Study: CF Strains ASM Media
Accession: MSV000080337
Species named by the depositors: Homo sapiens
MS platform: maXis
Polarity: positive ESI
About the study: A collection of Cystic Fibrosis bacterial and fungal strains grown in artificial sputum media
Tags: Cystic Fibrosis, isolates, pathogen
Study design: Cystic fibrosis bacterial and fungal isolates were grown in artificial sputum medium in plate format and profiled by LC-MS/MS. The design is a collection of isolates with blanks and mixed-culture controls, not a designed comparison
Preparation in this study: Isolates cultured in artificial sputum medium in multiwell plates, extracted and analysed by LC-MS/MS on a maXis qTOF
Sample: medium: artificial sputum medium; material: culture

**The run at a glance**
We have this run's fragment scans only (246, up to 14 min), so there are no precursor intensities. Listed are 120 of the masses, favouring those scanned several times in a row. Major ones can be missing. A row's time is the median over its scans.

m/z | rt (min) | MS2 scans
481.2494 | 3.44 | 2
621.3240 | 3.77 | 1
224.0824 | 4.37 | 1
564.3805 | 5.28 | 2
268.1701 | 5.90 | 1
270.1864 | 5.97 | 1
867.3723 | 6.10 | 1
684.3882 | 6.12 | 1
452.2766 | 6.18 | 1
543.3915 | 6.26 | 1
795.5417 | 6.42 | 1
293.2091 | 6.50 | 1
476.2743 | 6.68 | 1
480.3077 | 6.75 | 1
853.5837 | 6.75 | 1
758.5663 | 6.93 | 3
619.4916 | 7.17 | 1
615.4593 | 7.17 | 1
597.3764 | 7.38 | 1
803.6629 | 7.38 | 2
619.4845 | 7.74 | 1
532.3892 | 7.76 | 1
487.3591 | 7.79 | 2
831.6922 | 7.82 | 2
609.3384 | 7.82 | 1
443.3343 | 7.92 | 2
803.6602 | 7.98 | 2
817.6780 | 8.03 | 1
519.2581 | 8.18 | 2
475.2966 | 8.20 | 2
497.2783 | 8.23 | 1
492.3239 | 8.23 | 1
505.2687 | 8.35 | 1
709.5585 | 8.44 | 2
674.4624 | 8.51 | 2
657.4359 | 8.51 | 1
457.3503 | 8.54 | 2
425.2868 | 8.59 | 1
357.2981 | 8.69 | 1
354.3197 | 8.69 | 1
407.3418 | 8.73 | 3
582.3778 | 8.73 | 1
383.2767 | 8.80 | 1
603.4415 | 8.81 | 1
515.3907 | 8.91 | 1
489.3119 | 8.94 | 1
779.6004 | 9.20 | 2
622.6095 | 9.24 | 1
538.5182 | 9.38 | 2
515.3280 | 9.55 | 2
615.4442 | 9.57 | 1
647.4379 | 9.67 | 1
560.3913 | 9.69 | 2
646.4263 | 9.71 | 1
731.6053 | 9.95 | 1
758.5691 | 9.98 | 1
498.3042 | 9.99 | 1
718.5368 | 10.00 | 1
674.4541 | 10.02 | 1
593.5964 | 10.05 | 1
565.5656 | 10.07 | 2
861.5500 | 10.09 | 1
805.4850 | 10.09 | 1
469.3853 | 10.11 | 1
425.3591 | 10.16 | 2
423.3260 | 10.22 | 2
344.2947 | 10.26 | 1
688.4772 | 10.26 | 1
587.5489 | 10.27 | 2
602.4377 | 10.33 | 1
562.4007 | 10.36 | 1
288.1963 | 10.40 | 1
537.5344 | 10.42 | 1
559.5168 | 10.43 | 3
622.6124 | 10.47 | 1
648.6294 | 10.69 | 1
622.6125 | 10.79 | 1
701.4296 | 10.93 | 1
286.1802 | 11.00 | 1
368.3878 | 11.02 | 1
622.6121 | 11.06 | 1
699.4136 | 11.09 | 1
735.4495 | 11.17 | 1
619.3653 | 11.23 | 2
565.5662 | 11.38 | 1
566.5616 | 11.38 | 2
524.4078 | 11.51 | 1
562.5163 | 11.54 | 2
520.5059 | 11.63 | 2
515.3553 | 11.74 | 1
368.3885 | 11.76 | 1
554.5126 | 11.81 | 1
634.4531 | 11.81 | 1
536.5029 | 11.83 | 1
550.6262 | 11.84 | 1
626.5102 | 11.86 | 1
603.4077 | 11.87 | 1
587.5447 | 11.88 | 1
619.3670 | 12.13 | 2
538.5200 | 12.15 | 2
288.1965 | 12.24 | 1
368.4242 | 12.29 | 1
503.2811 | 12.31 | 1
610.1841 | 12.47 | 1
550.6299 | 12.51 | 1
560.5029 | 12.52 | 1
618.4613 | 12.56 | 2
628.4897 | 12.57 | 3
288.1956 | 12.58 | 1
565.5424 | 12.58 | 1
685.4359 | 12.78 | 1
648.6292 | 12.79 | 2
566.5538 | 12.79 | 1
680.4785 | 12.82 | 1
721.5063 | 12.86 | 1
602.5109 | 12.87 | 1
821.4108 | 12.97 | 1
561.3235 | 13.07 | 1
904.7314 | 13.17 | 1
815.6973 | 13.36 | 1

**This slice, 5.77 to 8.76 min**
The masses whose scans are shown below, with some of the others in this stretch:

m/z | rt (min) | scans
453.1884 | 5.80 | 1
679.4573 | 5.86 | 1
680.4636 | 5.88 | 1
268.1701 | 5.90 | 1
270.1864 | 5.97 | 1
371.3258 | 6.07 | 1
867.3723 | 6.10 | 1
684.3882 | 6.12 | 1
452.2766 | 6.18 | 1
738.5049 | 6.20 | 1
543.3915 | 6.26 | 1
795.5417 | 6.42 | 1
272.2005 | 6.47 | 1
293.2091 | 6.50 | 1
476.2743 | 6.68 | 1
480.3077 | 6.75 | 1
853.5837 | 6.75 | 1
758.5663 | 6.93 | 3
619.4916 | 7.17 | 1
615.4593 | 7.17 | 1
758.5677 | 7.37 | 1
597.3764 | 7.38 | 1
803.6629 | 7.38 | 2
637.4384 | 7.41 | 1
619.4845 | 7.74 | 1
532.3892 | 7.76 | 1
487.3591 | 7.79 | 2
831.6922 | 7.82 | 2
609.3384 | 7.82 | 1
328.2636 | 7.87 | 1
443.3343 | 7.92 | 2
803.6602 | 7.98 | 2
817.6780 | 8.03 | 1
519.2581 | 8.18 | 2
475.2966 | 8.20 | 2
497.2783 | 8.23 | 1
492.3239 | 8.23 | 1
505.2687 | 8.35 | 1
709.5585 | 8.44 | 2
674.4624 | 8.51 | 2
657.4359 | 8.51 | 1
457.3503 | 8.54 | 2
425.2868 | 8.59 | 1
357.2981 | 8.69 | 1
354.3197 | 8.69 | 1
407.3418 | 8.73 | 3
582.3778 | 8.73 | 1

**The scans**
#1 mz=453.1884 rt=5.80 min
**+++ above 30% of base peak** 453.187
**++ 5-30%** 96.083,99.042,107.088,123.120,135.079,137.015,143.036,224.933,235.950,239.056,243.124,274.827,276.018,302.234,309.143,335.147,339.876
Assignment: Ion formula probably C24H30NaO7+. A better scan would help confirm this.

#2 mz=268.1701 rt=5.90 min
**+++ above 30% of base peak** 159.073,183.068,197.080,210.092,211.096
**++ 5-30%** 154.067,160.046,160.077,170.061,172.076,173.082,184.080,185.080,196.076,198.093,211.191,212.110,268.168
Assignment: Composition C18H22NO+; not identified further. A better scan would help confirm this. Much of the strong signal is not assigned to this ion.

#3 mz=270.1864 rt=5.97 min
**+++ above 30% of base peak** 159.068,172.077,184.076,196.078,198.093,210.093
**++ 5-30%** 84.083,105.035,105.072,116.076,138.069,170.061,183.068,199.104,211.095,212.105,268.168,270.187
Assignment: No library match. Tentative formulas, best first: C18H24NO+ 0.79. The first would be C18H23NO as [M+H]+. If C18H24NO+: peaks explained: 198.093 C13H12NO+, 184.076 C12H10NO+, 172.077 C11H10NO+, 170.061 C11H8NO+.

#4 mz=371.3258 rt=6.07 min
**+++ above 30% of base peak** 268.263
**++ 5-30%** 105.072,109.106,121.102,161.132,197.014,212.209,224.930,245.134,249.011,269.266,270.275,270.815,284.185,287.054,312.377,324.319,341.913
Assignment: Composition C21H43N2O3+; not identified further. A better scan would help confirm this. (p = 0.91).
Assigned peaks: 268.263 C17H34NO+; 161.132 C12H17+; 121.102 C9H13+

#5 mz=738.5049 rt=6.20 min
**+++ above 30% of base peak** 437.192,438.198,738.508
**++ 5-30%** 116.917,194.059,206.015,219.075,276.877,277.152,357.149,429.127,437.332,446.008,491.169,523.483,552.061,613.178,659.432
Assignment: Ion formula probably C41H73NO8P+. A better scan would help confirm this.

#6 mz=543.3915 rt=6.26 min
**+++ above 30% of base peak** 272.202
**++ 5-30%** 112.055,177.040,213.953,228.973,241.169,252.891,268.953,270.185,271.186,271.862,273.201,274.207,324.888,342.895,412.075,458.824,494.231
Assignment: Ion formula probably C36H51N2O2+. A better scan would help confirm this. (p = 0.83).
Assigned peaks: 272.202 C18H26NO+; 270.185 C18H24NO+; 241.169 C16H21N2+

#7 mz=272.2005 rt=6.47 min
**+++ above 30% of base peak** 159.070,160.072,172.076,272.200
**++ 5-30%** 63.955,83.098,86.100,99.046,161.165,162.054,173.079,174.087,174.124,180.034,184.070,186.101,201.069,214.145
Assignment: C18H26NO+; most likely C18H25NO as [M+H]+. No structure assigned. Much of the strong signal is not assigned to this ion.

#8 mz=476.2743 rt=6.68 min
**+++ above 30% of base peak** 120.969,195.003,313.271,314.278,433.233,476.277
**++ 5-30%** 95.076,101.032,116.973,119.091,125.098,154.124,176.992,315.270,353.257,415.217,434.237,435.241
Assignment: A weak lead: LPE 16:0, C21H44NO7P, [M+Na]+. (p = 0.59).
Assigned peaks: 433.233 C19H39NaO7P+ (loss of C2H5N); 313.271 C19H37O3+; 195.003 C3H9NaO6P+; 176.992 C3H7NaO5P+; 120.969 C2H2O4P+

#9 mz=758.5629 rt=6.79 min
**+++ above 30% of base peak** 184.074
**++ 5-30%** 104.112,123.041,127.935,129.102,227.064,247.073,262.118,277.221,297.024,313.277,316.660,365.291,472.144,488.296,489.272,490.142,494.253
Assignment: Composition C42H81NO8P+; not identified further. A better scan would help confirm this. Much of the strong signal is not assigned to this ion.

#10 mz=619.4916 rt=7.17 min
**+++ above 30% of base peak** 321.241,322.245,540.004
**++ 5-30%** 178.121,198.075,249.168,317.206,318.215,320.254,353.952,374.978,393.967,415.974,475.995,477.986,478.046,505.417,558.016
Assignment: Composition C36H68NaO6+; not identified further. A better scan would help confirm this.

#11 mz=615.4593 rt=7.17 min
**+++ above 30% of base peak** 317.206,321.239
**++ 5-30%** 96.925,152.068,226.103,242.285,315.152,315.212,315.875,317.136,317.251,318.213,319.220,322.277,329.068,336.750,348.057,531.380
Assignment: Ion formula probably C36H64NaO6+.
Assigned peaks: 321.239 C18H34NaO3+; 317.206 C18H30NaO3+

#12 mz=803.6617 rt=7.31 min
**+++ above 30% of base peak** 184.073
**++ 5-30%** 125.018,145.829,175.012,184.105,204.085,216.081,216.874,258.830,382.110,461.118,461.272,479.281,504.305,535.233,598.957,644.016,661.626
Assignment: Composition C45H92N2O7P+; not identified further. A better scan would help confirm this.

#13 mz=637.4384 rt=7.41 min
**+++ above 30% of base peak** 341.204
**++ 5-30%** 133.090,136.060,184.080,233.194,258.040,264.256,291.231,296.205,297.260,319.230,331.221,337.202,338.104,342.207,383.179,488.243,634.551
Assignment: Ion formula probably C35H61N2O8+. A better scan would help confirm this. (p = 0.70).
Assigned peaks: 383.179 C18H27N2O7+; 337.202 C19H29O5+; 331.221 C16H31N2O5+; 297.260 C22H33+; 296.205 C13H30NO6+; 291.231 C19H31O2+; 258.040 C13H8NO5+; 184.080 C5H14NO6+; 136.060 C4H10NO4+

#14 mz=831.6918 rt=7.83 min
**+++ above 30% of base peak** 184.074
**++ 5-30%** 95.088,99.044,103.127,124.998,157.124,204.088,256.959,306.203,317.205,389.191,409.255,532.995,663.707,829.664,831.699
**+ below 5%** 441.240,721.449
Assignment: Ion formula probably C47H96N2O7P+. A better scan would help confirm this. (p = 0.72).
Assigned peaks: 831.699 C47H96N2O7P+ (precursor); 184.074 C5H15NO4P+; 124.998 C4HN2O3+; 99.044 C5H7O2+

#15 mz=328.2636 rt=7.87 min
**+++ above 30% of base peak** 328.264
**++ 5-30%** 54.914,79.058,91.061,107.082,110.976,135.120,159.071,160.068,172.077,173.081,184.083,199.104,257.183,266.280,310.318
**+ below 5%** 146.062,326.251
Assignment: Composition C22H34NO+; not identified further. A better scan would help confirm this.

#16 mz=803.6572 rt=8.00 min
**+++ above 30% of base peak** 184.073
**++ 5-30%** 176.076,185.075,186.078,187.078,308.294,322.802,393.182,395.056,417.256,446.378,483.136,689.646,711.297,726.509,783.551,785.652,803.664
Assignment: Ion formula probably C45H92N2O7P+. A better scan would help confirm this. (p = 0.88).
Assigned peaks: 803.664 C45H92N2O7P+ (precursor); 785.652 C45H90N2O6P+ (loss of H2O); 446.378 C25H53NO3P+; 308.294 C20H38NO+; 184.073 C5H15NO4P+

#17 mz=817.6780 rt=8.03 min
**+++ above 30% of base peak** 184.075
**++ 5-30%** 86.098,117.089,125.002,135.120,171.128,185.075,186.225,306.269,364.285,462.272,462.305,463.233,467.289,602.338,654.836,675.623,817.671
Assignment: C46H94N2O7P+; most likely C46H90NO7P as [M+NH4]+. No structure assigned. (p = 0.75). Likely class: Glycerophospholipids.
Assigned peaks: 817.671 C46H94N2O7P+ (precursor); 467.289 C21H44N2O7P+; 364.285 C22H38NO3+

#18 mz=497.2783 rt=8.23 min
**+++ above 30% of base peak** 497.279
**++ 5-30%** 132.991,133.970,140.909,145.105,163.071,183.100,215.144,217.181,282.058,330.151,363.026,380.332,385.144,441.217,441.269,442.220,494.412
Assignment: Ion formula probably C28H43NaO4P+. Another ion of the same compound would help confirm this.

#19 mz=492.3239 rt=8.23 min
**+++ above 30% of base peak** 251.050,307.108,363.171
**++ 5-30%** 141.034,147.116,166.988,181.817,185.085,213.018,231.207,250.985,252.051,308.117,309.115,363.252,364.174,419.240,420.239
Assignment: Ion formula probably C28H47NO4P+. (p = 0.66). Likely class: Organic phosphoric acids and derivatives.
Assigned peaks: 363.171 C20H28O4P+; 307.108 C16H20O4P+; 147.116 C11H15+

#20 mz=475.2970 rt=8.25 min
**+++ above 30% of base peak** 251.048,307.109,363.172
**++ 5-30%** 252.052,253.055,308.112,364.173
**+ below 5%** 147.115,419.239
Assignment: C28H44O4P+; most likely C28H43O4P as [M+H]+. No structure assigned. (p = 0.86). Likely class: Organic phosphoric acids and derivatives.
Assigned peaks: 363.172 C20H28O4P+; 307.109 C16H20O4P+

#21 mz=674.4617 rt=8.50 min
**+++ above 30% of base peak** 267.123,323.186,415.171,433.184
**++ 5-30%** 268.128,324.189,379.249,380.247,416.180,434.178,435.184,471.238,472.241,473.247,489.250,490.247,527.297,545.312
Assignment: [M+NH4]+ of C39H60O8, probably CC(C)(C)c1cc(CCC(=O)OCC(CO)(CO)COC(=O)CCc2cc(C(C)(C)C)c(O)c(C(C)(C)C)c2)cc(C(C)(C)C)c1O. (p = 0.74).
Assigned peaks: 545.312 C31H45O8+; 490.247 C26H36NO8+; 489.250 C27H37O8+; 434.178 C22H28NO8+; 433.184 C23H29O8+; 379.249 C22H35O5+; 323.186 C18H27O5+; 267.123 C14H19O5+
Ranked candidates for C39H60O8 [M+NH4]+: CC(C)(C)c1cc(CCC(=O)OCC(CO)(CO)COC(=O)CCc2cc(C(C)(C)C)c(O)c(C(C)(C)C)c2)cc(C(C)(C)C)c1O 0.74; other 0.26

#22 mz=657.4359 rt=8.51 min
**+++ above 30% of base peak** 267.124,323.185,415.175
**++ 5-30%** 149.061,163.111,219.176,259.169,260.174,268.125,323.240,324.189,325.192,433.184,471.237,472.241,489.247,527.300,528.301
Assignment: Appears at about the same time as scan 21, and the two masses fit one molecule, C39H60O8, as [M+NH4]+ there and [M+H]+ here. [M+H]+ of C39H60O8; best candidate, uncertain: CC(C)(C)c1cc(CCC(=O)OCC(CO)(CO)COC(=O)CCc2cc(C(C)(C)C)c(O)c(C(C)(C)C)c2)cc(C(C)(C)C)c1O. (p = 0.63). Likely class: Benzene and substituted derivatives.
Assigned peaks: 527.300 C31H43O7+; 489.247 C27H37O8+; 471.237 C27H35O7+; 433.184 C23H29O8+; 415.175 C23H27O7+; 323.185 C18H27O5+; 267.124 C14H19O5+; 259.169 C17H23O2+; 163.111 C11H15O+; 149.061 C9H9O2+
Ranked candidates for C39H60O8 [M+H]+: CC(C)(C)c1cc(CCC(=O)OCC(CO)(CO)COC(=O)CCc2cc(C(C)(C)C)c(O)c(C(C)(C)C)c2)cc(C(C)(C)C)c1O 0.63; CC(C)(C)c1cc(CCC(=O)OCC(C)(COC(=O)CCc2cc(C(C)(C)C)c(O)c(C(C)(C)C)c2)C(O)O)cc(C(C)(C)C)c1O 0.07; other 0.30

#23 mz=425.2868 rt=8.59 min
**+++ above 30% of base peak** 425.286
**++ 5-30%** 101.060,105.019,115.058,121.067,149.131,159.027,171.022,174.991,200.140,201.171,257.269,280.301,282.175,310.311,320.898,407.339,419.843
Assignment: Ion formula probably C22H42NaO6+. Another ion of the same compound would help confirm this.

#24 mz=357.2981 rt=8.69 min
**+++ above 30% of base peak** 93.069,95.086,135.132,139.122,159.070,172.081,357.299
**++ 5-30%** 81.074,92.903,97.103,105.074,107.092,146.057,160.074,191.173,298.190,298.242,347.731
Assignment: Ion formula probably C21H41O4+. A better scan would help confirm this.

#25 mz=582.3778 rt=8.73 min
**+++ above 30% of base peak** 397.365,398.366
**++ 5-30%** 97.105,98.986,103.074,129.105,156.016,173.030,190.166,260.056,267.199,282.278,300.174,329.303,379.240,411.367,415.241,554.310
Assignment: A weak lead: LPS 22:0, C28H56NO9P, [M+H]+. A better scan would help confirm this. (p = 0.70).
Assigned peaks: 398.366 C24H48NO3+; 397.365 C25H49O3+; 329.303 C20H41O3+; 282.278 C18H36NO+; 103.074 C5H11O2+

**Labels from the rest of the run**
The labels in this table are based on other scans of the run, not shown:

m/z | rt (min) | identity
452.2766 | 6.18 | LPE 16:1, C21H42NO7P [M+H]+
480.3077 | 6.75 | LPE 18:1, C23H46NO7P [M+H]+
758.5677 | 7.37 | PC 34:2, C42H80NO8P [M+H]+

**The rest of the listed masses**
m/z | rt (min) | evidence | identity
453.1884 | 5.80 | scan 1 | tentatively C24H30NaO7+
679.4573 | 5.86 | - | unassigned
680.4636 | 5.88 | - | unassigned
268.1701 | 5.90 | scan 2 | probably C18H22NO+ (the spectrum may be mixed)
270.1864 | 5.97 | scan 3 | unassigned
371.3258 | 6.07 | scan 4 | probably C21H43N2O3+
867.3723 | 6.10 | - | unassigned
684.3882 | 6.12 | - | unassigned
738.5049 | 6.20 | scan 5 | tentatively C41H73NO8P+
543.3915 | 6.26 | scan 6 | tentatively C36H51N2O2+
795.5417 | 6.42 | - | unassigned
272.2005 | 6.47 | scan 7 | probably C18H25NO [M+H]+ (the spectrum may be mixed)
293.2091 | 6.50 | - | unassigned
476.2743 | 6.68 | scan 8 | tentatively LPE 16:0, C21H44NO7P [M+Na]+
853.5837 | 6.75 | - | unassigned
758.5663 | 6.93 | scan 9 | probably C42H81NO8P+ (the spectrum may be mixed)
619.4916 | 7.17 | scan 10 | probably C36H68NaO6+
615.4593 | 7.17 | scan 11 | tentatively C36H64NaO6+
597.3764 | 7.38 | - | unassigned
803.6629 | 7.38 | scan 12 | probably C45H92N2O7P+
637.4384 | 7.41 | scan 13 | tentatively C35H61N2O8+
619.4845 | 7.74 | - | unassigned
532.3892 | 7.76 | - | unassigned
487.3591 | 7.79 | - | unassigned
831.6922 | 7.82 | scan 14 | tentatively C47H96N2O7P+
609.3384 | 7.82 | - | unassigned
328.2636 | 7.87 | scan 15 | probably C22H34NO+
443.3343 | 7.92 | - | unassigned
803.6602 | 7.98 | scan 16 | tentatively C45H92N2O7P+
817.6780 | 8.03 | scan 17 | probably C46H90NO7P [M+NH4]+
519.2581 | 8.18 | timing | probably [M+2Na-H]+ of the molecule that gives 475.2966 (C28H43O4P)
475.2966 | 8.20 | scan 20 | probably C28H43O4P [M+H]+
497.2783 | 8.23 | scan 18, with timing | probably [M+Na]+ of the molecule that gives 475.2966 (C28H43O4P)
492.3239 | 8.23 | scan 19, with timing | probably [M+NH4]+ of the molecule that gives 475.2966 (C28H43O4P)
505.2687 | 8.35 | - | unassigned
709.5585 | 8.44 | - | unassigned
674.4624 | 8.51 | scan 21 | likely CC(C)(C)c1cc(CCC(=O)OCC(CO)(CO)COC(=O)CCc2cc(C(C)(C)C)c(O)c(C(C)(C)C)c2)cc(C(C)(C)C)c1O, C39H60O8 [M+NH4]+, usually a lab contaminant
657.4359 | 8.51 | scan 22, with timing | probably [M+H]+ of the molecule that gives 674.4624 (C39H60O8), usually a lab contaminant
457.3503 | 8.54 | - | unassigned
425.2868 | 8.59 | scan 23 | tentatively C22H42NaO6+
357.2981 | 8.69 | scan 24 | tentatively C21H41O4+
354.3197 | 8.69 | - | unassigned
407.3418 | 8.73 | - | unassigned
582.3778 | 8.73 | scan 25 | tentatively LPS 22:0, C28H56NO9P [M+H]+

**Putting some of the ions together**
- At 8.20 min, 4 masses probably come from one molecule, C28H43O4P: 475.2966 [M+H]+, 497.2783 [M+Na]+, 492.3239 [M+NH4]+ and 519.2581 [M+2Na-H]+.
- At 8.51 min, 2 masses probably come from one molecule, likely CC(C)(C)c1cc(CCC(=O)OCC(CO)(CO)COC(=O)CCc2cc(C(C)(C)C)c(O)c(C(C)(C)C)c2)cc(C(C)(C)C)c1O (C39H60O8), usually a lab contaminant: 674.4624 [M+NH4]+ and 657.4359 [M+H]+.